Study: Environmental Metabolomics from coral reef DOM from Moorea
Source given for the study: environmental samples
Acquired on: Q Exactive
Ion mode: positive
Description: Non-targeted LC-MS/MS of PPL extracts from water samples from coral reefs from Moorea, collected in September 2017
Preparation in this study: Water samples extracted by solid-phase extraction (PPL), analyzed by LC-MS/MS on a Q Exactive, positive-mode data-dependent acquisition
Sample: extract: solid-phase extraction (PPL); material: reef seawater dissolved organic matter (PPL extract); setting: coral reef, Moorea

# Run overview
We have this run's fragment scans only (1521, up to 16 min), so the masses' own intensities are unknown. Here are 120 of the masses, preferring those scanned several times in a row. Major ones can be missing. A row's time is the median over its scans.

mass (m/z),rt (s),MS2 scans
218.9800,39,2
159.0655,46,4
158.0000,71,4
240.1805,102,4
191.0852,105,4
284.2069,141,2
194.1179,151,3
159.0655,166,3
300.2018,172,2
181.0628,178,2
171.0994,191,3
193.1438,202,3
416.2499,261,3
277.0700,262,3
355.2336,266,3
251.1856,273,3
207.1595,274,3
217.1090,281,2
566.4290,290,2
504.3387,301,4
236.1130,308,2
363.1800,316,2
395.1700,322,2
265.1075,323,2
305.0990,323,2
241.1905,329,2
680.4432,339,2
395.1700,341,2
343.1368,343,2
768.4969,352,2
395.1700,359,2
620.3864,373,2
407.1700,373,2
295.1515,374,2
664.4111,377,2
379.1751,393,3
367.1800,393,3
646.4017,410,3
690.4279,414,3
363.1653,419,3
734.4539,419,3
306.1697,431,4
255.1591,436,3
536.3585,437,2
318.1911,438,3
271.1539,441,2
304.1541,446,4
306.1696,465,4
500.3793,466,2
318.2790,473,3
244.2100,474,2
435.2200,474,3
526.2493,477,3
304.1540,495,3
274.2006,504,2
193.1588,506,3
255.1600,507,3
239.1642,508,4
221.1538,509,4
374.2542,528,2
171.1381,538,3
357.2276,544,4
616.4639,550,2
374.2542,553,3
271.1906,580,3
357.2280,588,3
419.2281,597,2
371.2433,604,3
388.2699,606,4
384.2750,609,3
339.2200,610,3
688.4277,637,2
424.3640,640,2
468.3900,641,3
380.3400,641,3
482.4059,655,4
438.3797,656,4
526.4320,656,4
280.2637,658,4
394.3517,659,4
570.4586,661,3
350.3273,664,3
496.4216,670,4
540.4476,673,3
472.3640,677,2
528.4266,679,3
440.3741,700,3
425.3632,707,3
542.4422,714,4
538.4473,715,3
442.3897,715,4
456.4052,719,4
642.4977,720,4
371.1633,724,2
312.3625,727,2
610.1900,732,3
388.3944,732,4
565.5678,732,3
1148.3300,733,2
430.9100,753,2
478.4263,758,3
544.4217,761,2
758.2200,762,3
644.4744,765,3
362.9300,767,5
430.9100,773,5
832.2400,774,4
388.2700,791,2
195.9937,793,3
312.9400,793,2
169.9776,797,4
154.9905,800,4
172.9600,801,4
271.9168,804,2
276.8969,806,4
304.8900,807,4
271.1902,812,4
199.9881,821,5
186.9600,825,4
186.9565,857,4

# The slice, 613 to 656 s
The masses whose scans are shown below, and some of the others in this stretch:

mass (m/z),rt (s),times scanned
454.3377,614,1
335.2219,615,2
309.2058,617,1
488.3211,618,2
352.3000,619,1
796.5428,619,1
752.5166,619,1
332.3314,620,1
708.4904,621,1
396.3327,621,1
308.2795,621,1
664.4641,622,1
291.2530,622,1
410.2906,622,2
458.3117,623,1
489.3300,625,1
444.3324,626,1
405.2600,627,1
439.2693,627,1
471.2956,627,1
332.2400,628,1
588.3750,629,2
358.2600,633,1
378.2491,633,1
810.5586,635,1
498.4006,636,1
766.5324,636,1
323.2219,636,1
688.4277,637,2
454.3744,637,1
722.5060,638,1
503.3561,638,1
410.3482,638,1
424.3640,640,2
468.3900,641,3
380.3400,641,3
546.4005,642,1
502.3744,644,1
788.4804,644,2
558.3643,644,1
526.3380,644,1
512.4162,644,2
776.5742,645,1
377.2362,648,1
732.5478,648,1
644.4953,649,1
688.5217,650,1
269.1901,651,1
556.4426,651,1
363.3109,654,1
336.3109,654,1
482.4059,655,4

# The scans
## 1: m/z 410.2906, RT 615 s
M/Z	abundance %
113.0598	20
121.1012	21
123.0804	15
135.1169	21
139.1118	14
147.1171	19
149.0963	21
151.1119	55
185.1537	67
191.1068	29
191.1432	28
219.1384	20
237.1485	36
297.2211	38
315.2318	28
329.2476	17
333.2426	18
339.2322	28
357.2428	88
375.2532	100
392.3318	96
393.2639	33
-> Ion formula probably C23H40NO5+.
Assigned peaks: 113.0598 C6H9O2+ | 121.1012 C9H13+ | 123.0804 C8H11O+ | 135.1169 C10H15+ | 139.1118 C9H15O+ | 147.1171 C11H15+ | 149.0963 C10H13O+ | 151.1119 C10H15O+ | 185.1537 C11H21O2+ | 191.1068 C12H15O2+ | 191.1432 C13H19O+ | 219.1384 C14H19O2+ | 237.1485 C14H21O3+ | 297.2211 C21H29O+ | 315.2318 C21H31O2+ | 329.2476 C22H33O2+ | 333.2426 C21H33O3+ (C2H7NO2 lost) | 339.2322 C23H31O2+ | 357.2428 C23H33O3+ (2 H2O + NH3 lost) | 375.2532 C23H35O4+ (H2O + NH3 lost) | 393.2639 C23H37O5+ (NH3 lost)

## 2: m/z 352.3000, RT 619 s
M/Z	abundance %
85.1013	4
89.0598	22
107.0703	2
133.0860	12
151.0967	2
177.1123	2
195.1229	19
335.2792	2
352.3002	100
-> Fragments with one fitting formula: 107.0703 C4H11O3+, 89.0598 C4H9O2+, 85.1013 C6H13+. Possible markers: 89.0598 (polyethylene glycol unit).

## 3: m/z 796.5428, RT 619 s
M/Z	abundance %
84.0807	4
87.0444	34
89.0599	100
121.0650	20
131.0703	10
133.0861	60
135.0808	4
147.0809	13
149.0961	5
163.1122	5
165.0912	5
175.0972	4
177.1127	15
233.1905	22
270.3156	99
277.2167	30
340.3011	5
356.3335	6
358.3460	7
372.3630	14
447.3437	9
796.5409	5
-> Ion formula probably C40H78NO14+.
Assigned peaks: 87.0444 C4H7O2+ | 89.0599 C4H9O2+ | 121.0650 C8H9O+ | 131.0703 C6H11O3+ | 133.0861 C6H13O3+ | 147.0809 C10H11O+ | 149.0961 C10H13O+ | 163.1122 C11H15O+ | 165.0912 C10H13O2+ | 175.0972 C8H15O4+ | 177.1127 C8H17O4+ | 233.1905 C16H25O+ | 270.3156 C18H40N+ | 277.2167 C18H29O2+ | 340.3011 C24H38N+ | 356.3335 C25H42N+ | 358.3460 C25H44N+ | 372.3630 C26H46N+ | 796.5409 C40H78NO14+ precursor

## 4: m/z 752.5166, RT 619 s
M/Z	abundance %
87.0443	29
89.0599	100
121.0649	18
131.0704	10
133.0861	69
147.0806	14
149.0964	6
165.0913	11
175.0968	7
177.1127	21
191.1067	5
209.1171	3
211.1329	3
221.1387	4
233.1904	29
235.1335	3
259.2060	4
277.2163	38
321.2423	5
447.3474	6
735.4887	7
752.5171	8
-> [M+NH4]+ of C38H70O13; best candidate, uncertain: CC(C)(C)CC(C)(C)c1ccc(OCCOCCOCCOCCOCCOCCOCCOCCOCCOCCOCCOCCO)cc1. Likely class: Benzene and substituted derivatives.
Assigned peaks: 87.0443 C4H7O2+ | 89.0599 C4H9O2+ | 121.0649 C8H9O+ | 131.0704 C6H11O3+ | 133.0861 C6H13O3+ | 147.0806 C10H11O+ | 149.0964 C10H13O+ | 165.0913 C10H13O2+ | 175.0968 C8H15O4+ | 177.1127 C8H17O4+ | 191.1067 C12H15O2+ | 221.1387 C10H21O5+ | 233.1904 C16H25O+ | 259.2060 C18H27O+ | 277.2163 C18H29O2+ | 321.2423 C20H33O3+ | 735.4887 C38H71O13+ (NH3 lost) | 752.5171 C38H74NO13+ precursor
Possible structures for C38H70O13 [M+NH4]+ (probability): CC(C)(C)CC(C)(C)c1ccc(OCCOCCOCCOCCOCCOCCOCCOCCOCCOCCOCCOCCO)cc1 0.59 | CCCCCCCCc1ccc(OCCOCCOCCOCCOCCOCCOCCOCCOCCOCCOCCOCCO)cc1 0.08 | something else 0.33

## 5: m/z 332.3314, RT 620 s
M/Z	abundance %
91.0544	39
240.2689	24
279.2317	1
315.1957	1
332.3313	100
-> [M]+ of C23H42N; a weak lead is Benzyl-dimethyl-tetradecylammonium, CCCCCCCCCCCCCC[N+](C)(C)Cc1ccccc1 or something close to it. Likely class: Benzene and substituted derivatives.
Assigned peaks: 91.0544 C7H7+ | 240.2689 C16H34N+ (C7H8 lost) | 332.3313 C23H42N+ precursor
Possible structures for C23H42N [M]+ (probability): Benzyl-dimethyl-tetradecylammonium, CCCCCCCCCCCCCC[N+](C)(C)Cc1ccccc1 0.32 | something else 0.68

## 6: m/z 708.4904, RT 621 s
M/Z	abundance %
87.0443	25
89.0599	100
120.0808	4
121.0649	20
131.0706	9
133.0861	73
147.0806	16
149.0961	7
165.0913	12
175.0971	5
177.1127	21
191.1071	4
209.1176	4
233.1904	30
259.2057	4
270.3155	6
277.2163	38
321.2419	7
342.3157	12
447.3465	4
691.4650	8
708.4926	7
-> [M+NH4]+ of C36H66O12; best candidate, uncertain: Octoxynol-11, CC(C)(C)CC(C)(C)c1ccc(OCCOCCOCCOCCOCCOCCOCCOCCOCCOCCOCCO)cc1.
Assigned peaks: 87.0443 C4H7O2+ | 89.0599 C4H9O2+ | 121.0649 C8H9O+ | 131.0706 C6H11O3+ | 133.0861 C6H13O3+ | 147.0806 C10H11O+ | 149.0961 C10H13O+ | 165.0913 C10H13O2+ | 175.0971 C8H15O4+ | 177.1127 C8H17O4+ | 191.1071 C12H15O2+ | 209.1176 C12H17O3+ | 233.1904 C16H25O+ | 270.3155 C18H40N+ | 277.2163 C18H29O2+ | 321.2419 C20H33O3+ | 342.3157 C24H40N+ | 691.4650 C36H67O12+ (NH3 lost) | 708.4926 C36H70NO12+ precursor
Possible structures for C36H66O12 [M+NH4]+ (probability): Octoxynol-11, CC(C)(C)CC(C)(C)c1ccc(OCCOCCOCCOCCOCCOCCOCCOCCOCCOCCOCCO)cc1 0.58 | CCCCCCCCc1ccc(OCCOCCOCCOCCOCCOCCOCCOCCOCCOCCOCCO)cc1 0.08 | something else 0.34

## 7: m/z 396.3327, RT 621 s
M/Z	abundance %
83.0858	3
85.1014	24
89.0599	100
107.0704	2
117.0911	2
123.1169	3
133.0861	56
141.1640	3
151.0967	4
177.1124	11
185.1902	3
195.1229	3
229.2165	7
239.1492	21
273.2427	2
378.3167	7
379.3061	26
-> [M+NH4]+ of C20H42O6; a weak lead is 2-[2-[2-[2-(2-decoxyethoxy)ethoxy]ethoxy]ethoxy]ethanol, CCCCCCCCCCOCCOCCOCCOCCOCCO or something close to it. Likely class: Organooxygen compounds.
Assigned peaks: 85.1014 C6H13+ | 89.0599 C4H9O2+ | 133.0861 C6H13O3+ | 151.0967 C6H15O4+ | 177.1124 C8H17O4+ | 239.1492 C10H23O6+ | 379.3061 C20H43O6+ (NH3 lost)

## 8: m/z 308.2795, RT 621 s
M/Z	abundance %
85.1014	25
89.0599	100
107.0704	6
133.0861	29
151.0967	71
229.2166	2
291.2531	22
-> [M+NH4]+ of C16H34O4; a weak lead is 2-[2-(2-decoxyethoxy)ethoxy]ethanol, CCCCCCCCCCOCCOCCOCCO or something close to it. Likely class: Organooxygen compounds.
Assigned peaks: 85.1014 C6H13+ | 107.0704 C4H11O3+ | 151.0967 C6H15O4+ | 291.2531 C16H35O4+ (NH3 lost)

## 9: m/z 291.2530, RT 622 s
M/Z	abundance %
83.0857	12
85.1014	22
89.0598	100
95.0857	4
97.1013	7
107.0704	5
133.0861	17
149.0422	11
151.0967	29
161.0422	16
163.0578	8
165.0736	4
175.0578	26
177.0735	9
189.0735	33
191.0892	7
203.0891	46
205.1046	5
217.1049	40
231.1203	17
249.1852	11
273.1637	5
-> Comes out with scan 8, and the two masses fit one molecule, C16H34O4, as [M+NH4]+ there and [M+H]+ here. [M+H]+ of C16H34O4; a weak lead is 2-[2-(2-decoxyethoxy)ethoxy]ethanol, CCCCCCCCCCOCCOCCOCCO or something close to it.

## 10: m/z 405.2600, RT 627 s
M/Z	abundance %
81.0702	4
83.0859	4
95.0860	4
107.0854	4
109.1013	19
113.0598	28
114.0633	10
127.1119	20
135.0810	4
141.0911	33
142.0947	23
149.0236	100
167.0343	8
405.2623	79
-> Ion formula probably C22H38NaO5+. Another ion of the same compound would help confirm this.
Assigned peaks: 81.0702 C6H9+ | 107.0854 C8H11+ | 109.1013 C8H13+ | 113.0598 C6H9O2+ | 127.1119 C8H15O+ | 141.0911 C8H13O2+ | 149.0236 C8H5O3+ | 167.0343 C8H7O4+ | 405.2623 C22H38NaO5+ precursor

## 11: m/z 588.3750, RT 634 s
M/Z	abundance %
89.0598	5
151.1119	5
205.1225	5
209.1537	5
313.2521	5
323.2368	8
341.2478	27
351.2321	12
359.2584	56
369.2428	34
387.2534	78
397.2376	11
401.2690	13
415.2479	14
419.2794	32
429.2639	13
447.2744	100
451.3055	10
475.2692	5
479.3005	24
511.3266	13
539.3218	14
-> Likely formula C30H50O10 ([M+NH4]+, ion C30H54NO10+). Much of the strong signal is not assigned to this ion.

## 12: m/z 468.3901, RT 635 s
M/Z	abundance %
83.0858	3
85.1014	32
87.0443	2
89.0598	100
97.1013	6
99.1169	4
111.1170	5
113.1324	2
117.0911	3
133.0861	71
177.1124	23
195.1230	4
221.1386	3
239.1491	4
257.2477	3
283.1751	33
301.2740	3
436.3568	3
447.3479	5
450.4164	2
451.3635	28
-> Likely formula C24H50O7 ([M+NH4]+, ion C24H54NO7+). Likely class: Organooxygen compounds.
Assigned peaks: 85.1014 C6H13+ | 97.1013 C7H13+ | 99.1169 C7H15+ | 111.1170 C8H15+ | 239.1491 C10H23O6+ | 283.1751 C12H27O7+ | 451.3635 C24H51O7+ (NH3 lost)
Possible structures for C24H50O7 [M+NH4]+ (probability): Hexaethylene glycol monododecyl ether, CCCCCCCCCCCCOCCOCCOCCOCCOCCOCCO 0.38 | CCCCCCCCCCC(C)OCCOCCOCCOCCOCCOCCO (in silico) 0.05 | something else 0.57

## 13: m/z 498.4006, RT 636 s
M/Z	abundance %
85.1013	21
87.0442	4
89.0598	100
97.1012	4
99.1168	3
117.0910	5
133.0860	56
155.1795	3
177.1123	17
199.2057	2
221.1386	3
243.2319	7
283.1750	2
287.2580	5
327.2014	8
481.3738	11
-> [M+NH4]+ of C25H52O8; a weak lead is CCCCCCCCCCCOCCOCCOCCOCCOCCOCCOCCO or something close to it. Likely class: Organooxygen compounds.
Assigned peaks: 85.1013 C6H13+ | 89.0598 C4H9O2+ | 117.0910 C6H13O2+ | 133.0860 C6H13O3+ | 177.1123 C8H17O4+ | 243.2319 C15H31O2+ | 327.2014 C14H31O8+ | 481.3738 C25H53O8+ (NH3 lost)

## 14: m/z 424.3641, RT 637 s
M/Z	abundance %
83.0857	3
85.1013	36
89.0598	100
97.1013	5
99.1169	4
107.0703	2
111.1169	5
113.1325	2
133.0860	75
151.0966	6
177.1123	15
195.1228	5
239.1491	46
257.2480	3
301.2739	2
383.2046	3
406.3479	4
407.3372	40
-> Likely Laureth-5, CCCCCCCCCCCCOCCOCCOCCOCCOCCO or a close isomer (C22H46O6, [M+NH4]+). Likely class: Organooxygen compounds.
Assigned peaks: 85.1013 C6H13+ | 97.1013 C7H13+ | 99.1169 C7H15+ | 111.1169 C8H15+ | 151.0966 C6H15O4+ | 195.1228 C8H19O5+ | 239.1491 C10H23O6+ | 407.3372 C22H47O6+ (NH3 lost)

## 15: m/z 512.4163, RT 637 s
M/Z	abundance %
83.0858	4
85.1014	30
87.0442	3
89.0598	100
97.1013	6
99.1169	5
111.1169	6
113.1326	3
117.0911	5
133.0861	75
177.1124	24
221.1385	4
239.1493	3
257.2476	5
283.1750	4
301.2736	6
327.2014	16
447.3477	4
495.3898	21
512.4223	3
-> Likely Dodecylheptaglycol, CCCCCCCCCCCCOCCOCCOCCOCCOCCOCCOCCO or a close isomer (C26H54O8, [M+NH4]+). Likely class: Organooxygen compounds.
Assigned peaks: 83.0858 C6H11+ | 85.1014 C6H13+ | 89.0598 C4H9O2+ | 97.1013 C7H13+ | 99.1169 C7H15+ | 111.1169 C8H15+ | 117.0911 C6H13O2+ | 133.0861 C6H13O3+ | 177.1124 C8H17O4+ | 221.1385 C10H21O5+ | 257.2476 C16H33O2+ | 327.2014 C14H31O8+ | 495.3898 C26H55O8+ (NH3 lost) | 512.4223 C26H58NO8+ precursor

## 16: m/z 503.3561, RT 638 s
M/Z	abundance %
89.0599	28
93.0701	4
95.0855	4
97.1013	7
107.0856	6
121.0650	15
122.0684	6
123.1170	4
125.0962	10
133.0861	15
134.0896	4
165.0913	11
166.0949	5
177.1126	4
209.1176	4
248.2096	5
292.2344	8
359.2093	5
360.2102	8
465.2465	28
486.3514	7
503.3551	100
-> Comes out with scan 13, and the two masses fit one molecule, C25H52O8, as [M+NH4]+ there and [M+Na]+ here. That would make the ion C25H52NaO8+.
Assigned peaks: 89.0599 C4H9O2+ | 93.0701 C7H9+ | 95.0855 C7H11+ | 97.1013 C7H13+ | 107.0856 C8H11+ | 121.0650 C8H9O+ | 123.1170 C9H15+ | 125.0962 C8H13O+ | 133.0861 C6H13O3+ | 165.0913 C10H13O2+ | 177.1126 C8H17O4+ | 209.1176 C12H17O3+ | 503.3551 C25H52NaO8+ precursor

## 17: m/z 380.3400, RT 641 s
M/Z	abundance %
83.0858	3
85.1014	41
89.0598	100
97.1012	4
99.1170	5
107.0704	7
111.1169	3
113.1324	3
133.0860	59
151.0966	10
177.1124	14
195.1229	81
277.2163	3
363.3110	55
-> Fragments with one fitting formula: 107.0704 C4H11O3+, 99.1170 C7H15+, 89.0598 C4H9O2+, 85.1014 C6H13+. Possible markers: 89.0598 (polyethylene glycol unit).

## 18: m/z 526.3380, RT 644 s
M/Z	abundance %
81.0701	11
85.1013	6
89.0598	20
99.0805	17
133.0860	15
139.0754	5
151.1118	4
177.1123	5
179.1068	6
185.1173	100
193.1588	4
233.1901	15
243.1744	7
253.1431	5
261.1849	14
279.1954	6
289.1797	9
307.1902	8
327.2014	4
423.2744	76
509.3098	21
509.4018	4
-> Likely formula C28H44O8 ([M+NH4]+, ion C28H48NO8+).
Assigned peaks: 81.0701 C6H9+ | 85.1013 C6H13+ | 99.0805 C6H11O+ | 139.0754 C8H11O2+ | 151.1118 C10H15O+ | 179.1068 C11H15O2+ | 185.1173 C10H17O3+ | 193.1588 C13H21O+ | 233.1901 C16H25O+ | 243.1744 C17H23O+ | 253.1431 C14H21O4+ | 261.1849 C17H25O2+ | 279.1954 C17H27O3+ | 289.1797 C18H25O3+ | 307.1902 C18H27O4+ | 327.2014 C14H31O8+ | 423.2744 C24H39O6+ | 509.3098 C28H45O8+ (NH3 lost)

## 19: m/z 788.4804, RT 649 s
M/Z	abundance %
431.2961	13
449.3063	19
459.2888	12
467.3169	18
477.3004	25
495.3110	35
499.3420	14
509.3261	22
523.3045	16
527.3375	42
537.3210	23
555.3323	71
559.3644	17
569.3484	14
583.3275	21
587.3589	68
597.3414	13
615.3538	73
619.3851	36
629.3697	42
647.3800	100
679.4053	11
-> Unassigned.

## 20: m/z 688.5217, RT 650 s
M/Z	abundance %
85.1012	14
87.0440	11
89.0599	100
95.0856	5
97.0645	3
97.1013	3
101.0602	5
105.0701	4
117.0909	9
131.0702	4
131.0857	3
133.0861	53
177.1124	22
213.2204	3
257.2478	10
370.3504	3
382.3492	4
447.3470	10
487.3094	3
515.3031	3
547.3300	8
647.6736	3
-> Likely formula C34H70O12 ([M+NH4]+, ion C34H74NO12+). Likely class: Organooxygen compounds.
Assigned peaks: 85.1012 C6H13+ | 87.0440 C4H7O2+ | 89.0599 C4H9O2+ | 95.0856 C7H11+ | 101.0602 C5H9O2+ | 105.0701 C8H9+ | 117.0909 C6H13O2+ | 133.0861 C6H13O3+ | 177.1124 C8H17O4+ | 257.2478 C16H33O2+
Possible structures for C34H70O12 [M+NH4]+ (probability): CCCCCCCCCCCCOCCOCCOCCOCCOCCOCCOCCOCCOCCOCCOCCO 0.50 | something else 0.50

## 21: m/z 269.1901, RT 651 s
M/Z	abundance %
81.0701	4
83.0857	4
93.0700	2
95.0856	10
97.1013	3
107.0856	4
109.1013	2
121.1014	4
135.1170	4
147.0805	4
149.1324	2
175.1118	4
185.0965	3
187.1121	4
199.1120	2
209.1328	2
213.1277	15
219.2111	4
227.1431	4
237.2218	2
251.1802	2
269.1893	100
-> Composition C19H25O+; not identified further.
Assigned peaks: 81.0701 C6H9+ | 83.0857 C6H11+ | 93.0700 C7H9+ | 95.0856 C7H11+ | 97.1013 C7H13+ | 107.0856 C8H11+ | 109.1013 C8H13+ | 121.1014 C9H13+ | 135.1170 C10H15+ | 147.0805 C10H11O+ | 149.1324 C11H17+ | 175.1118 C12H15O+ (C7H10 lost) | 185.0965 C13H13O+ (C6H12 lost) | 187.1121 C13H15O+ (C6H10 lost) | 199.1120 C14H15O+ (C5H10 lost) | 209.1328 C16H17+ (C3H8O lost) | 213.1277 C15H17O+ (C4H8 lost) | 227.1431 C16H19O+ (C3H6 lost) | 251.1802 C19H23+ (H2O lost) | 269.1893 C19H25O+ precursor

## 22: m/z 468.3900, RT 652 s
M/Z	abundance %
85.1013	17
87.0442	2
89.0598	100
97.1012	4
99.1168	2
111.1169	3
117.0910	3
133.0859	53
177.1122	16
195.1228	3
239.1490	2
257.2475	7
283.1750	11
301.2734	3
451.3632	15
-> Likely formula C24H50O7 ([M+NH4]+, ion C24H54NO7+). Likely class: Organooxygen compounds.
Assigned peaks: 85.1013 C6H13+ | 97.1012 C7H13+ | 257.2475 C16H33O2+ | 283.1750 C12H27O7+ | 451.3632 C24H51O7+ (NH3 lost)
Possible structures for C24H50O7 [M+NH4]+ (probability): Hexaethylene glycol monododecyl ether, CCCCCCCCCCCCOCCOCCOCCOCCOCCOCCO 0.38 | CCCCCCCCCCC(C)OCCOCCOCCOCCOCCOCCO (in silico) 0.05 | something else 0.57

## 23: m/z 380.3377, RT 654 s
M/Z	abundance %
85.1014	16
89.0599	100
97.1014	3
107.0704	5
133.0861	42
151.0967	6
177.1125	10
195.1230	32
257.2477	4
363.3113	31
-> Likely 3,6,9,12-Tetraoxatetracosan-1-ol, CCCCCCCCCCCCOCCOCCOCCOCCO or a close isomer (C20H42O5, [M+NH4]+). Likely class: Organooxygen compounds.
Assigned peaks: 85.1014 C6H13+ | 107.0704 C4H11O3+ | 151.0967 C6H15O4+ | 195.1230 C8H19O5+ | 363.3113 C20H43O5+ (NH3 lost)

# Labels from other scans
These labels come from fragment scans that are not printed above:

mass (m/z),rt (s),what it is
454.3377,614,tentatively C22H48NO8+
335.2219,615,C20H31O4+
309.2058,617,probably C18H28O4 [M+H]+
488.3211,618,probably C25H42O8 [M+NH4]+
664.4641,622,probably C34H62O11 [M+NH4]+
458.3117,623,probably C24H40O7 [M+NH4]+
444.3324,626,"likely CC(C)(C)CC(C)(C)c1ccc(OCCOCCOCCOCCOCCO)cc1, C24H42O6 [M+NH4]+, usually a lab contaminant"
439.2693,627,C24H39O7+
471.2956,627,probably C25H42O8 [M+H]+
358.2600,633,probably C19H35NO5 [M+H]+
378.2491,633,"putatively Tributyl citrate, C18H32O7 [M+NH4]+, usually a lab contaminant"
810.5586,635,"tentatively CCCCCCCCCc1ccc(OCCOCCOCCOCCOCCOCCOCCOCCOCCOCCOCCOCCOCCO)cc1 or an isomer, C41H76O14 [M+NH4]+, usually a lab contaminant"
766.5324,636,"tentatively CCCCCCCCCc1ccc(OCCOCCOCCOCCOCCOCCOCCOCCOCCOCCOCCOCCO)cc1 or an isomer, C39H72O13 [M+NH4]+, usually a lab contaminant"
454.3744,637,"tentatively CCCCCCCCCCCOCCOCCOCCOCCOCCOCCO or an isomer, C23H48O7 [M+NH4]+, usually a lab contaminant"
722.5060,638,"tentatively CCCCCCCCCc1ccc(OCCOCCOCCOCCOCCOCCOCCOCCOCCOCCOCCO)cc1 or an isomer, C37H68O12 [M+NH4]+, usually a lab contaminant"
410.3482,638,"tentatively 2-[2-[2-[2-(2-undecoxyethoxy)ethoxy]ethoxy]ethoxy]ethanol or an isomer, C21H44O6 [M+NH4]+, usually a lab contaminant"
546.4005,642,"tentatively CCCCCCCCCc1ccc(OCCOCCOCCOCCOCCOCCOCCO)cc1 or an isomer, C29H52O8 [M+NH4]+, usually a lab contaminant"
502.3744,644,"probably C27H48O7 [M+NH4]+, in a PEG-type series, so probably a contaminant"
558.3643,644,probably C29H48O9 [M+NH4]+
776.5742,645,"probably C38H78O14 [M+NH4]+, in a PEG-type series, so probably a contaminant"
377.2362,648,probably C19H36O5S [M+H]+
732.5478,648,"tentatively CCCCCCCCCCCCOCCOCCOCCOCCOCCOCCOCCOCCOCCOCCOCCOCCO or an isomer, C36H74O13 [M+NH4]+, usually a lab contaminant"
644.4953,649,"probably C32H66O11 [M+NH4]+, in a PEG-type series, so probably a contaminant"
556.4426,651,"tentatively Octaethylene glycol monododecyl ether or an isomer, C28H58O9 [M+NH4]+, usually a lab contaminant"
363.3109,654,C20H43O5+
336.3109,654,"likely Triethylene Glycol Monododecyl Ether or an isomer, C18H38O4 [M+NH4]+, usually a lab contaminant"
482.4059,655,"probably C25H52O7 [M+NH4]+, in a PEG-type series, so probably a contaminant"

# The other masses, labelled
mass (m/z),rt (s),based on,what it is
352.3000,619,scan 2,not assigned
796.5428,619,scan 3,tentatively C40H78NO14+
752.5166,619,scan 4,"tentatively CC(C)(C)CC(C)(C)c1ccc(OCCOCCOCCOCCOCCOCCOCCOCCOCCOCCOCCOCCO)cc1, C38H70O13 [M+NH4]+, usually a lab contaminant"
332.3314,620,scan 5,"tentatively Benzyl-dimethyl-tetradecylammonium or an isomer, C23H42N [M]+, usually a lab contaminant"
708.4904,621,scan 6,"tentatively Octoxynol-11, C36H66O12 [M+NH4]+, usually a lab contaminant"
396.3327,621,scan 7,"tentatively 2-[2-[2-[2-(2-decoxyethoxy)ethoxy]ethoxy]ethoxy]ethanol or an isomer, C20H42O6 [M+NH4]+, usually a lab contaminant"
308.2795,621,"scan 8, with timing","probably [M+NH4]+ of the molecule that gives 291.2530 (tentatively 2-[2-(2-decoxyethoxy)ethoxy]ethanol or an isomer), usually a lab contaminant"
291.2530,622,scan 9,"tentatively 2-[2-(2-decoxyethoxy)ethoxy]ethanol or an isomer, C16H34O4 [M+H]+, usually a lab contaminant"
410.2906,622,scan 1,tentatively C23H40NO5+
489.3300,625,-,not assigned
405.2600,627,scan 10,tentatively C22H38NaO5+
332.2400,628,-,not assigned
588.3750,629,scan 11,probably C30H50O10 [M+NH4]+ (the spectrum may be mixed)
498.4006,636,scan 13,"tentatively CCCCCCCCCCCOCCOCCOCCOCCOCCOCCOCCO or an isomer, C25H52O8 [M+NH4]+, usually a lab contaminant"
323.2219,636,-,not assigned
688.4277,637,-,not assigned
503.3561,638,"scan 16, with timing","probably [M+Na]+ of the molecule that gives 498.4006 (tentatively CCCCCCCCCCCOCCOCCOCCOCCOCCOCCOCCO or an isomer), usually a lab contaminant"
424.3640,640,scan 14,"likely Laureth-5 or an isomer, C22H46O6 [M+NH4]+, usually a lab contaminant"
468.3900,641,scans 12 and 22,"probably C24H50O7 [M+NH4]+, in a PEG-type series, so probably a contaminant"
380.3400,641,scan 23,"likely 3,6,9,12-Tetraoxatetracosan-1-ol or an isomer, C20H42O5 [M+NH4]+, usually a lab contaminant"
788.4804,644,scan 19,not assigned
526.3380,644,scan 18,probably C28H44O8 [M+NH4]+
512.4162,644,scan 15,"likely Dodecylheptaglycol or an isomer, C26H54O8 [M+NH4]+, usually a lab contaminant"
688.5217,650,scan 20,"probably C34H70O12 [M+NH4]+, in a PEG-type series, so probably a contaminant"
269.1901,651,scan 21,C19H25O+

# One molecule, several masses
- At 622 s, 2 masses probably come from one molecule, tentatively 2-[2-(2-decoxyethoxy)ethoxy]ethanol or an isomer (C16H34O4), usually a lab contaminant: 291.2530 [M+H]+ and 308.2795 [M+NH4]+.
- At 636 s, 2 masses probably come from one molecule, tentatively CCCCCCCCCCCOCCOCCOCCOCCOCCOCCOCCO or an isomer (C25H52O8), usually a lab contaminant: 498.4006 [M+NH4]+ and 503.3561 [M+Na]+.